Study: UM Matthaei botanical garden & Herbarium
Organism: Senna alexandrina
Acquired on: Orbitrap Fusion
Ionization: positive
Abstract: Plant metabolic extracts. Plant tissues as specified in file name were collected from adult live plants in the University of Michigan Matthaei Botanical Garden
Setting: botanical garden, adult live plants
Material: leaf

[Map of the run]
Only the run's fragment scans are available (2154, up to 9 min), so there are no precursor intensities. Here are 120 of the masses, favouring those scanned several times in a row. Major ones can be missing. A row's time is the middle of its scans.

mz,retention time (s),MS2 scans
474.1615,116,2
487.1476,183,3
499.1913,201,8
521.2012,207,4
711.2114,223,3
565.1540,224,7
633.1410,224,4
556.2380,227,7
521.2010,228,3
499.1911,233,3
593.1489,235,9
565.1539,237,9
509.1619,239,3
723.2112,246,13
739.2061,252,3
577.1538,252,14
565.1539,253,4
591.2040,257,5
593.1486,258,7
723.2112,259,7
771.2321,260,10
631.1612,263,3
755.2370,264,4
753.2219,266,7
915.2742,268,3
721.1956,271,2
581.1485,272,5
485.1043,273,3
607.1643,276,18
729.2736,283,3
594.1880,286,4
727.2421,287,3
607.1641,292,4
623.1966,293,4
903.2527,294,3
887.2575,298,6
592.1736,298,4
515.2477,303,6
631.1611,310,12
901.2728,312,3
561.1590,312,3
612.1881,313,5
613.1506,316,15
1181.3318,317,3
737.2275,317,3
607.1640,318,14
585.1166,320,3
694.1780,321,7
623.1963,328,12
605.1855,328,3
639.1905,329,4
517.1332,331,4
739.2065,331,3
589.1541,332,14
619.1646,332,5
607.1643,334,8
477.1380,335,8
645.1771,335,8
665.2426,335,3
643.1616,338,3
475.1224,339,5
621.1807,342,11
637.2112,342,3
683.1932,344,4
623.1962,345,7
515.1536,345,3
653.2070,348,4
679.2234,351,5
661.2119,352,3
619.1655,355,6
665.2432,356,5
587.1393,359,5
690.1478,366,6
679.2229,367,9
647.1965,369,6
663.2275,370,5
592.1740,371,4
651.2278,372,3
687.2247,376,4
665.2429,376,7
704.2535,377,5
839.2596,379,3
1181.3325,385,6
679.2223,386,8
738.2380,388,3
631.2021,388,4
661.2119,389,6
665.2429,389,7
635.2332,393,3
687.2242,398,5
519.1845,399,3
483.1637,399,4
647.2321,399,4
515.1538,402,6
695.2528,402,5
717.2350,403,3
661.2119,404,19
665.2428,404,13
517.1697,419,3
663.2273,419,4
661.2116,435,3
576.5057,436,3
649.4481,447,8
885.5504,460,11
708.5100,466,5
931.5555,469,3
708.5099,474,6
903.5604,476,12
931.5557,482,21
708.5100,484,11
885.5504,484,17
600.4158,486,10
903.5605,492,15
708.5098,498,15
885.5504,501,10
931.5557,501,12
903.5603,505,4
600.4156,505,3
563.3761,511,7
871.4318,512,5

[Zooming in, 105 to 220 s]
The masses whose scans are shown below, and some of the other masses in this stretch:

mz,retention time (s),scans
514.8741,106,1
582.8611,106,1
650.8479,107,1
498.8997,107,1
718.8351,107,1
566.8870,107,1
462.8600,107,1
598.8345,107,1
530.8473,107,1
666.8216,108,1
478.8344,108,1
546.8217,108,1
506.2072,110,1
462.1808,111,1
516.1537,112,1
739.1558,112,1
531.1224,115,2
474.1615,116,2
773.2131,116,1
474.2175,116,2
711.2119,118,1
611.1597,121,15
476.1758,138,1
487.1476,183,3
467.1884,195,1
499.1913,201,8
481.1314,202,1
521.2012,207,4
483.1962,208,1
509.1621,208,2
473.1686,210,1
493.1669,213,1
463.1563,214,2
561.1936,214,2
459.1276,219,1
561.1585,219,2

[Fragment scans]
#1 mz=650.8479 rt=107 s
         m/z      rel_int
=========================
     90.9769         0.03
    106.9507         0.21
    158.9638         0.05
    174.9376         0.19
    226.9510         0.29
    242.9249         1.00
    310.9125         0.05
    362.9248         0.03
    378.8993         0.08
Reads as inorganic or metal-containing ion.

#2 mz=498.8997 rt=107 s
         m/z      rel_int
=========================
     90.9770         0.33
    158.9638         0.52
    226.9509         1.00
Reads as salt cluster ion.

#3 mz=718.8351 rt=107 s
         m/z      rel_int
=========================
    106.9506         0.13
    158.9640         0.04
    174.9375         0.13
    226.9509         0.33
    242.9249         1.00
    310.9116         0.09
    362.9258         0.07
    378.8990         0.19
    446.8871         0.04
Probably not a sample metabolite as such: salt cluster ion, C10H10O20Na10K+.

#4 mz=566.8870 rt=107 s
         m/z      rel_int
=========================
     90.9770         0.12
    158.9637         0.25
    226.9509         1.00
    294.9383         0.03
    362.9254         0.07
Reads as salt cluster ion.

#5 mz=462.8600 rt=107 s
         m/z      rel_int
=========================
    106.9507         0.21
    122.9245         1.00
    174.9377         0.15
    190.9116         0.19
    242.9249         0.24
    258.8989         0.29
Reads as inorganic or metal-containing ion.

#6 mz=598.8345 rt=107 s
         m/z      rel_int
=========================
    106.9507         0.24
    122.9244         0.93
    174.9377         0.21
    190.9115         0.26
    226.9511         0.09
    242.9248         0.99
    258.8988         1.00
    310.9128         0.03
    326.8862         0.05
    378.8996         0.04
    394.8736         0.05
Reads as inorganic or metal-containing ion.

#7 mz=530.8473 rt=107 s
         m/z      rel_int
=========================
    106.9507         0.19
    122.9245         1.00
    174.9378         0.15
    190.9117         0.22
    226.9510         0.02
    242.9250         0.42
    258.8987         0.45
Reads as inorganic or metal-containing ion.

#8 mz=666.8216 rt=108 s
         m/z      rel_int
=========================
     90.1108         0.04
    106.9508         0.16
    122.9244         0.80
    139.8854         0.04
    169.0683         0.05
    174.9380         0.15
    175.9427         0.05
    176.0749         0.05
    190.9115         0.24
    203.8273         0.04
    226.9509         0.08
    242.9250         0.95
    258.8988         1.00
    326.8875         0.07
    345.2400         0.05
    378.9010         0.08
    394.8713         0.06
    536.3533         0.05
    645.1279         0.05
Reads as inorganic or metal-containing ion.

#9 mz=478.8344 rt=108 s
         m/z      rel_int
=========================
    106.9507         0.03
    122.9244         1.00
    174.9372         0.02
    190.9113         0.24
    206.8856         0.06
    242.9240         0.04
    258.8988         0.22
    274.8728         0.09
Reads as inorganic or metal-containing ion.

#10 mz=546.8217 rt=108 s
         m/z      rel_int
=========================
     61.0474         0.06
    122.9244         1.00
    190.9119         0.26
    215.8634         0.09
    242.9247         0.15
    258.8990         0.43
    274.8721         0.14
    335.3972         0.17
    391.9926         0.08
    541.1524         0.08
Reads as inorganic or metal-containing ion.

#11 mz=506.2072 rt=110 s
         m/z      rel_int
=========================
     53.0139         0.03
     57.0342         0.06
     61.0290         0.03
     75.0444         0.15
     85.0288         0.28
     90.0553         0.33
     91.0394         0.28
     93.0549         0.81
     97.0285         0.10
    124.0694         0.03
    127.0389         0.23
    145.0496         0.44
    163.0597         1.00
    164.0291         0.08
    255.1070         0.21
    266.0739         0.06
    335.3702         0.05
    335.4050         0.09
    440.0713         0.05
Best ion formula, uncertain: C18H36NO15+.
Assigned peaks: 255.1070 = C9H19O8+ | 163.0597 = C6H11O5+ | 145.0496 = C6H9O4+ | 127.0389 = C6H7O3+ | 97.0285 = C5H5O2+ | 93.0549 = C3H9O3+ | 91.0394 = C3H7O3+ | 85.0288 = C4H5O2+ | 75.0444 = C3H7O2+ | 57.0342 = C3H5O+

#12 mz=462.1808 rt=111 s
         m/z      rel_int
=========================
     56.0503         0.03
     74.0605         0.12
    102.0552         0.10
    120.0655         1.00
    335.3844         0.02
Tentative formulas, best first: C16H32NO14+ 0.76. Low-mass fragments fit 120.0655 C4H10NO3+, 102.0552 C4H8NO2+, 74.0605 C3H8NO+.

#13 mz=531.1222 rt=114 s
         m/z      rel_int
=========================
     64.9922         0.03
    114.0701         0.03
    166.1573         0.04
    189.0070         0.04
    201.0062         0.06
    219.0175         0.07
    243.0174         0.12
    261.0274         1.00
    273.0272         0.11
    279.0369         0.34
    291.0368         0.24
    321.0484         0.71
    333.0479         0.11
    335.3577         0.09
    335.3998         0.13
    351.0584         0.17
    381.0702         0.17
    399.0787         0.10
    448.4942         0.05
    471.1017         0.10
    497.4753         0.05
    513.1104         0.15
Tentative formulas, best first: C17H28N2O15P+ 0.17; C28H23N2O7S+ 0.10. Mass differences fit H2O to 513.1104, C6H12O6 to 351.0584.

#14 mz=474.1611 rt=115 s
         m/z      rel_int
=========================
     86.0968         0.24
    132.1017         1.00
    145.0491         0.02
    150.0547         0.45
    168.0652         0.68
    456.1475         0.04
Best ion formula, uncertain: C20H28NO12+. This scan alone may not settle the call.
Assigned peaks: 168.0652 = C8H10NO3+ | 150.0547 = C8H8NO2+

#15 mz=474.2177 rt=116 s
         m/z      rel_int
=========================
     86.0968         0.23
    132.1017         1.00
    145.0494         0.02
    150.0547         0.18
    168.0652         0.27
Tentative formulas, best first: C18H36NO13+ 0.87. If C18H36NO13+: fragment formulas: 168.0652 C8H10NO3+, 150.0547 C8H8NO2+.

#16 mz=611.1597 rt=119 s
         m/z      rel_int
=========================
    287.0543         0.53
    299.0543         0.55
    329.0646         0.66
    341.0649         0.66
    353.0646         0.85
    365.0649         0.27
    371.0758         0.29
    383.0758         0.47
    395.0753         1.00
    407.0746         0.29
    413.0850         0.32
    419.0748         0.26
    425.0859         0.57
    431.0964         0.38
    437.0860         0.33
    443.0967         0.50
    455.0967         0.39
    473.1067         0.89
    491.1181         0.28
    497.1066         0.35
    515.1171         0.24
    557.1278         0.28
The ion is C27H31O16+.
Assigned peaks: 557.1278 = C27H25O13+ (3 H2O lost) | 515.1171 = C25H23O12+ | 497.1066 = C25H21O11+ | 491.1181 = C23H23O12+ (C4H8O4 lost) | 473.1067 = C23H21O11+ (C4H10O5 lost) | 443.0967 = C22H19O10+ (C5H12O6 lost) | 431.0964 = C21H19O10+ (C6H12O6 lost) | 413.0850 = C21H17O9+ (C6H14O7 lost) | 383.0758 = C20H15O8+ | 371.0758 = C19H15O8+ | 353.0646 = C19H13O7+ | 341.0649 = C18H13O7+ | 329.0646 = C17H13O7+ | 299.0543 = C16H11O6+ | 287.0543 = C15H11O6+

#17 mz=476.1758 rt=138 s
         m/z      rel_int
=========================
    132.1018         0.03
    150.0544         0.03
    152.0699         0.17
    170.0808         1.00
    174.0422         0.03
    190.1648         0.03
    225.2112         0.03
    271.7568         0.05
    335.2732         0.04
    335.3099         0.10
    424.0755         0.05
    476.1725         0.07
Best ion formula, uncertain: C20H30NO12+. Another ion of the same compound would help confirm this.
Assigned peaks: 476.1725 = C20H30NO12+ precursor | 170.0808 = C8H12NO3+ | 152.0699 = C8H10NO2+

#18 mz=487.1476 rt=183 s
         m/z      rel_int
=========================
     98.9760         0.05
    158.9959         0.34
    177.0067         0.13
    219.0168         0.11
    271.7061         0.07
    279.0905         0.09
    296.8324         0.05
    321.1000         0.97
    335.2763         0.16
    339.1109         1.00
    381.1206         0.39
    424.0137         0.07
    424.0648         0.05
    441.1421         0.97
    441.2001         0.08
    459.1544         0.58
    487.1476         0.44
Tentative formulas, best first: C22H28KN2O8+ 0.15; C21H28ClN2O9+ 0.11. Mass differences fit CO to 459.1544, CH2O2 to 441.1421.

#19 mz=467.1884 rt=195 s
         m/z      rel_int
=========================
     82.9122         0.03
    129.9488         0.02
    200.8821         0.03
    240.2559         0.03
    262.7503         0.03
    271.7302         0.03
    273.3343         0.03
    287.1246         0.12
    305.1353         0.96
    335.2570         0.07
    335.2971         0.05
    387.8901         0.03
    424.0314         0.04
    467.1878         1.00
Best ion formula, uncertain: C21H32NaO10+.
Assigned peaks: 467.1878 = C21H32NaO10+ precursor | 305.1353 = C15H22NaO5+ (C6H10O5 lost) | 287.1246 = C15H20NaO4+ (C6H12O6 lost)

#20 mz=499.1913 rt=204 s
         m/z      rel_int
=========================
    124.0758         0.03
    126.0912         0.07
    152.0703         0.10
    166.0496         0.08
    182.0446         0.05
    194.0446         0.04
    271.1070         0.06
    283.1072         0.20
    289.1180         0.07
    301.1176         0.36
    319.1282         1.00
Ion C22H31N2O11+, likely [M+H]+ of C22H30N2O11; structure open.
Assigned peaks: 319.1282 = C16H19N2O5+ (C6H12O6 lost) | 301.1176 = C16H17N2O4+ (C6H14O7 lost) | 289.1180 = C15H17N2O4+ | 271.1070 = C15H15N2O3+ | 194.0446 = C9H8NO4+ | 182.0446 = C8H8NO4+ | 166.0496 = C8H8NO3+ | 152.0703 = C8H10NO2+ | 126.0912 = C7H12NO+

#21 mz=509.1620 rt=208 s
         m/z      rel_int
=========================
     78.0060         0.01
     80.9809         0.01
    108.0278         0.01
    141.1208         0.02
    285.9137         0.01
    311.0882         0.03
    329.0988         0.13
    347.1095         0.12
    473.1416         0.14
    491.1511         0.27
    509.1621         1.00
Best ion formula, uncertain: C22H30NaO12+.
Assigned peaks: 509.1621 = C22H30NaO12+ precursor | 491.1511 = C22H28NaO11+ (H2O lost) | 347.1095 = C16H20NaO7+ (C6H10O5 lost) | 329.0988 = C16H18NaO6+ (C6H12O6 lost) | 311.0882 = C16H16NaO5+ (C6H14O7 lost)

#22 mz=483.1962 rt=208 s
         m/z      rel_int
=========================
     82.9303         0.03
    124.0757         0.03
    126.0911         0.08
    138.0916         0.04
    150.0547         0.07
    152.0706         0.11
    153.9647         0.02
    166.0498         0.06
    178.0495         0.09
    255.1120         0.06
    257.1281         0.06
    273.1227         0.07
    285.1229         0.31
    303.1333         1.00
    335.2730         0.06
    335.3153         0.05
Best ion formula, uncertain: C22H31N2O10+.
Assigned peaks: 303.1333 = C16H19N2O4+ (C6H12O6 lost) | 285.1229 = C16H17N2O3+ (C6H14O7 lost) | 273.1227 = C15H17N2O3+ | 257.1281 = C15H17N2O2+ | 255.1120 = C15H15N2O2+ | 178.0495 = C9H8NO3+ | 166.0498 = C8H8NO3+ | 152.0706 = C8H10NO2+ | 150.0547 = C8H8NO2+ | 138.0916 = C8H12NO+ | 126.0911 = C7H12NO+

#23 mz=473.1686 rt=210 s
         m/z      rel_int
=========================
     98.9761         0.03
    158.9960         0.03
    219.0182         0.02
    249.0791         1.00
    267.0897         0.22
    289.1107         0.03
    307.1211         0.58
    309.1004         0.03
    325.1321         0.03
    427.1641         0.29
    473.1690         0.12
Tentative formulas, best first: C22H30KN2O7+ 0.24. Mass differences fit CH2O2 to 427.1641.

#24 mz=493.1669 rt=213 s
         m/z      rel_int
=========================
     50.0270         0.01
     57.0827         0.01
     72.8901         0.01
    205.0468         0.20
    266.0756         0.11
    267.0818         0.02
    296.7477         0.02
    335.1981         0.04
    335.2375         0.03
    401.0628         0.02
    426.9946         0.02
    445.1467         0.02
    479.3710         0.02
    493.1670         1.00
Ion C22H30NaO11+, likely [M+Na]+ of C22H30O11; structure open.
Candidates for C22H30O11 [M+Na]+, with the chance of each: COc1cc(C(O)C(CO)Oc2c(OC)cc(C(O)C(O)CO)cc2OC)cc(OC)c1O (in silico) 0.14 | COc1cc(C(O)C(CO)Oc2c(OC)cc(CC(O)CO)c(O)c2OC)cc(OC)c1O (in silico) 0.03 | other 0.83
Assigned peaks: 493.1670 = C22H30NaO11+ precursor | 445.1467 = C21H26NaO9+ (CH4O2 lost) | 266.0756 = C11H15NaO6+• | 205.0468 = C9H10NaO4+

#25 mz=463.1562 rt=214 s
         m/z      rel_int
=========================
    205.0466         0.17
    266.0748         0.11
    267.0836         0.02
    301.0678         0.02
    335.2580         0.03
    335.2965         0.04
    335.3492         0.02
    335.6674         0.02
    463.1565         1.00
Tentatively COc1cc(C(O)C(CO)Oc2c(OC)cc(C(O)C(O)CO)cc2OC)ccc1O (C21H28O10, [M+Na]+). This scan alone may not settle the call.
Candidates for C21H28O10 [M+Na]+, with the chance of each: COc1cc(C(O)C(CO)Oc2c(OC)cc(C(O)C(O)CO)cc2OC)ccc1O 0.57 | other 0.43
Assigned peaks: 463.1565 = C21H28NaO10+ precursor | 301.0678 = C14H14NaO6+ (C7H14O4 lost) | 267.0836 = C11H16NaO6+ (C10H12O4 lost) | 205.0466 = C9H10NaO4+

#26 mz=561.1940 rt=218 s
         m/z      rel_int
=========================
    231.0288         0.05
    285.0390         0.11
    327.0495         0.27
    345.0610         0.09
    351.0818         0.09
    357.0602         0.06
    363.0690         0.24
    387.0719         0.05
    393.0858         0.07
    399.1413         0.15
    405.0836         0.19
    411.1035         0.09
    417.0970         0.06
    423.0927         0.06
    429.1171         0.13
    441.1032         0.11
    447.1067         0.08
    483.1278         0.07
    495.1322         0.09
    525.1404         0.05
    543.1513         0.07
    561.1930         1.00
Ion C26H34NaO12+, likely [M+Na]+ of C26H34O12; structure open.
Assigned peaks: 561.1930 = C26H34NaO12+ precursor | 441.1032 = C19H21O12+ (C7H13Na lost) | 429.1171 = C20H22NaO9+ (C6H12O3 lost) | 423.0927 = C19H19O11+ (C7H15NaO lost) | 411.1035 = C20H20NaO8+ (C6H14O4 lost) | 405.0836 = C19H17O10+ | 399.1413 = C20H24NaO7+ (C6H10O5 lost) | 363.0690 = C15H16NaO9+ (C11H18O3 lost) | 357.0602 = C16H14NaO8+ | 345.0610 = C17H13O8+ | 327.0495 = C15H12NaO7+ | 285.0390 = C15H9O6+ | 231.0288 = C12H7O5+

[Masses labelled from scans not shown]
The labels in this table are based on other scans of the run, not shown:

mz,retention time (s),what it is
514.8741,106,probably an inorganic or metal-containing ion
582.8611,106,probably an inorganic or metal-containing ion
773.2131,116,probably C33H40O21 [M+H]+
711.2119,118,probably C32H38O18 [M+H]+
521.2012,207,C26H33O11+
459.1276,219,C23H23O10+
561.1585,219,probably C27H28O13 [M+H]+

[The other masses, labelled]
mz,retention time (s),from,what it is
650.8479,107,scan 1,probably an inorganic or metal-containing ion
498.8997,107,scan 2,probably a salt cluster ion
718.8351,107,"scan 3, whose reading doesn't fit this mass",no label
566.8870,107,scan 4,probably a salt cluster ion
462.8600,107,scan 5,probably an inorganic or metal-containing ion
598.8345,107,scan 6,probably an inorganic or metal-containing ion
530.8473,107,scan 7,probably an inorganic or metal-containing ion
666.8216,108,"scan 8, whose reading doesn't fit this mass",no label
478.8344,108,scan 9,probably an inorganic or metal-containing ion
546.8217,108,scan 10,probably an inorganic or metal-containing ion
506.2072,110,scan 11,tentatively C18H36NO15+
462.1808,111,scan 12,no label
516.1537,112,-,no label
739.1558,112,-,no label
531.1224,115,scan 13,no label
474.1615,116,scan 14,tentatively C20H28NO12+
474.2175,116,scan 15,no label
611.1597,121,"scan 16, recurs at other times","C27H31O16+ (perhaps background, or a peak's tail)"
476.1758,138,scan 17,tentatively C20H30NO12+
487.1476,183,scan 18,no label
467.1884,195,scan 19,tentatively C21H32NaO10+
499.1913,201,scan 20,probably C22H30N2O11 [M+H]+
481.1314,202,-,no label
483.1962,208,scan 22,tentatively C22H31N2O10+
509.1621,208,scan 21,tentatively C22H30NaO12+
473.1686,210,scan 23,no label
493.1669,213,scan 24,probably C22H30O11 [M+Na]+
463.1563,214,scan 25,"tentatively COc1cc(C(O)C(CO)Oc2c(OC)cc(C(O)C(O)CO)cc2OC)ccc1O, C21H28O10 [M+Na]+"
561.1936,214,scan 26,probably C26H34O12 [M+Na]+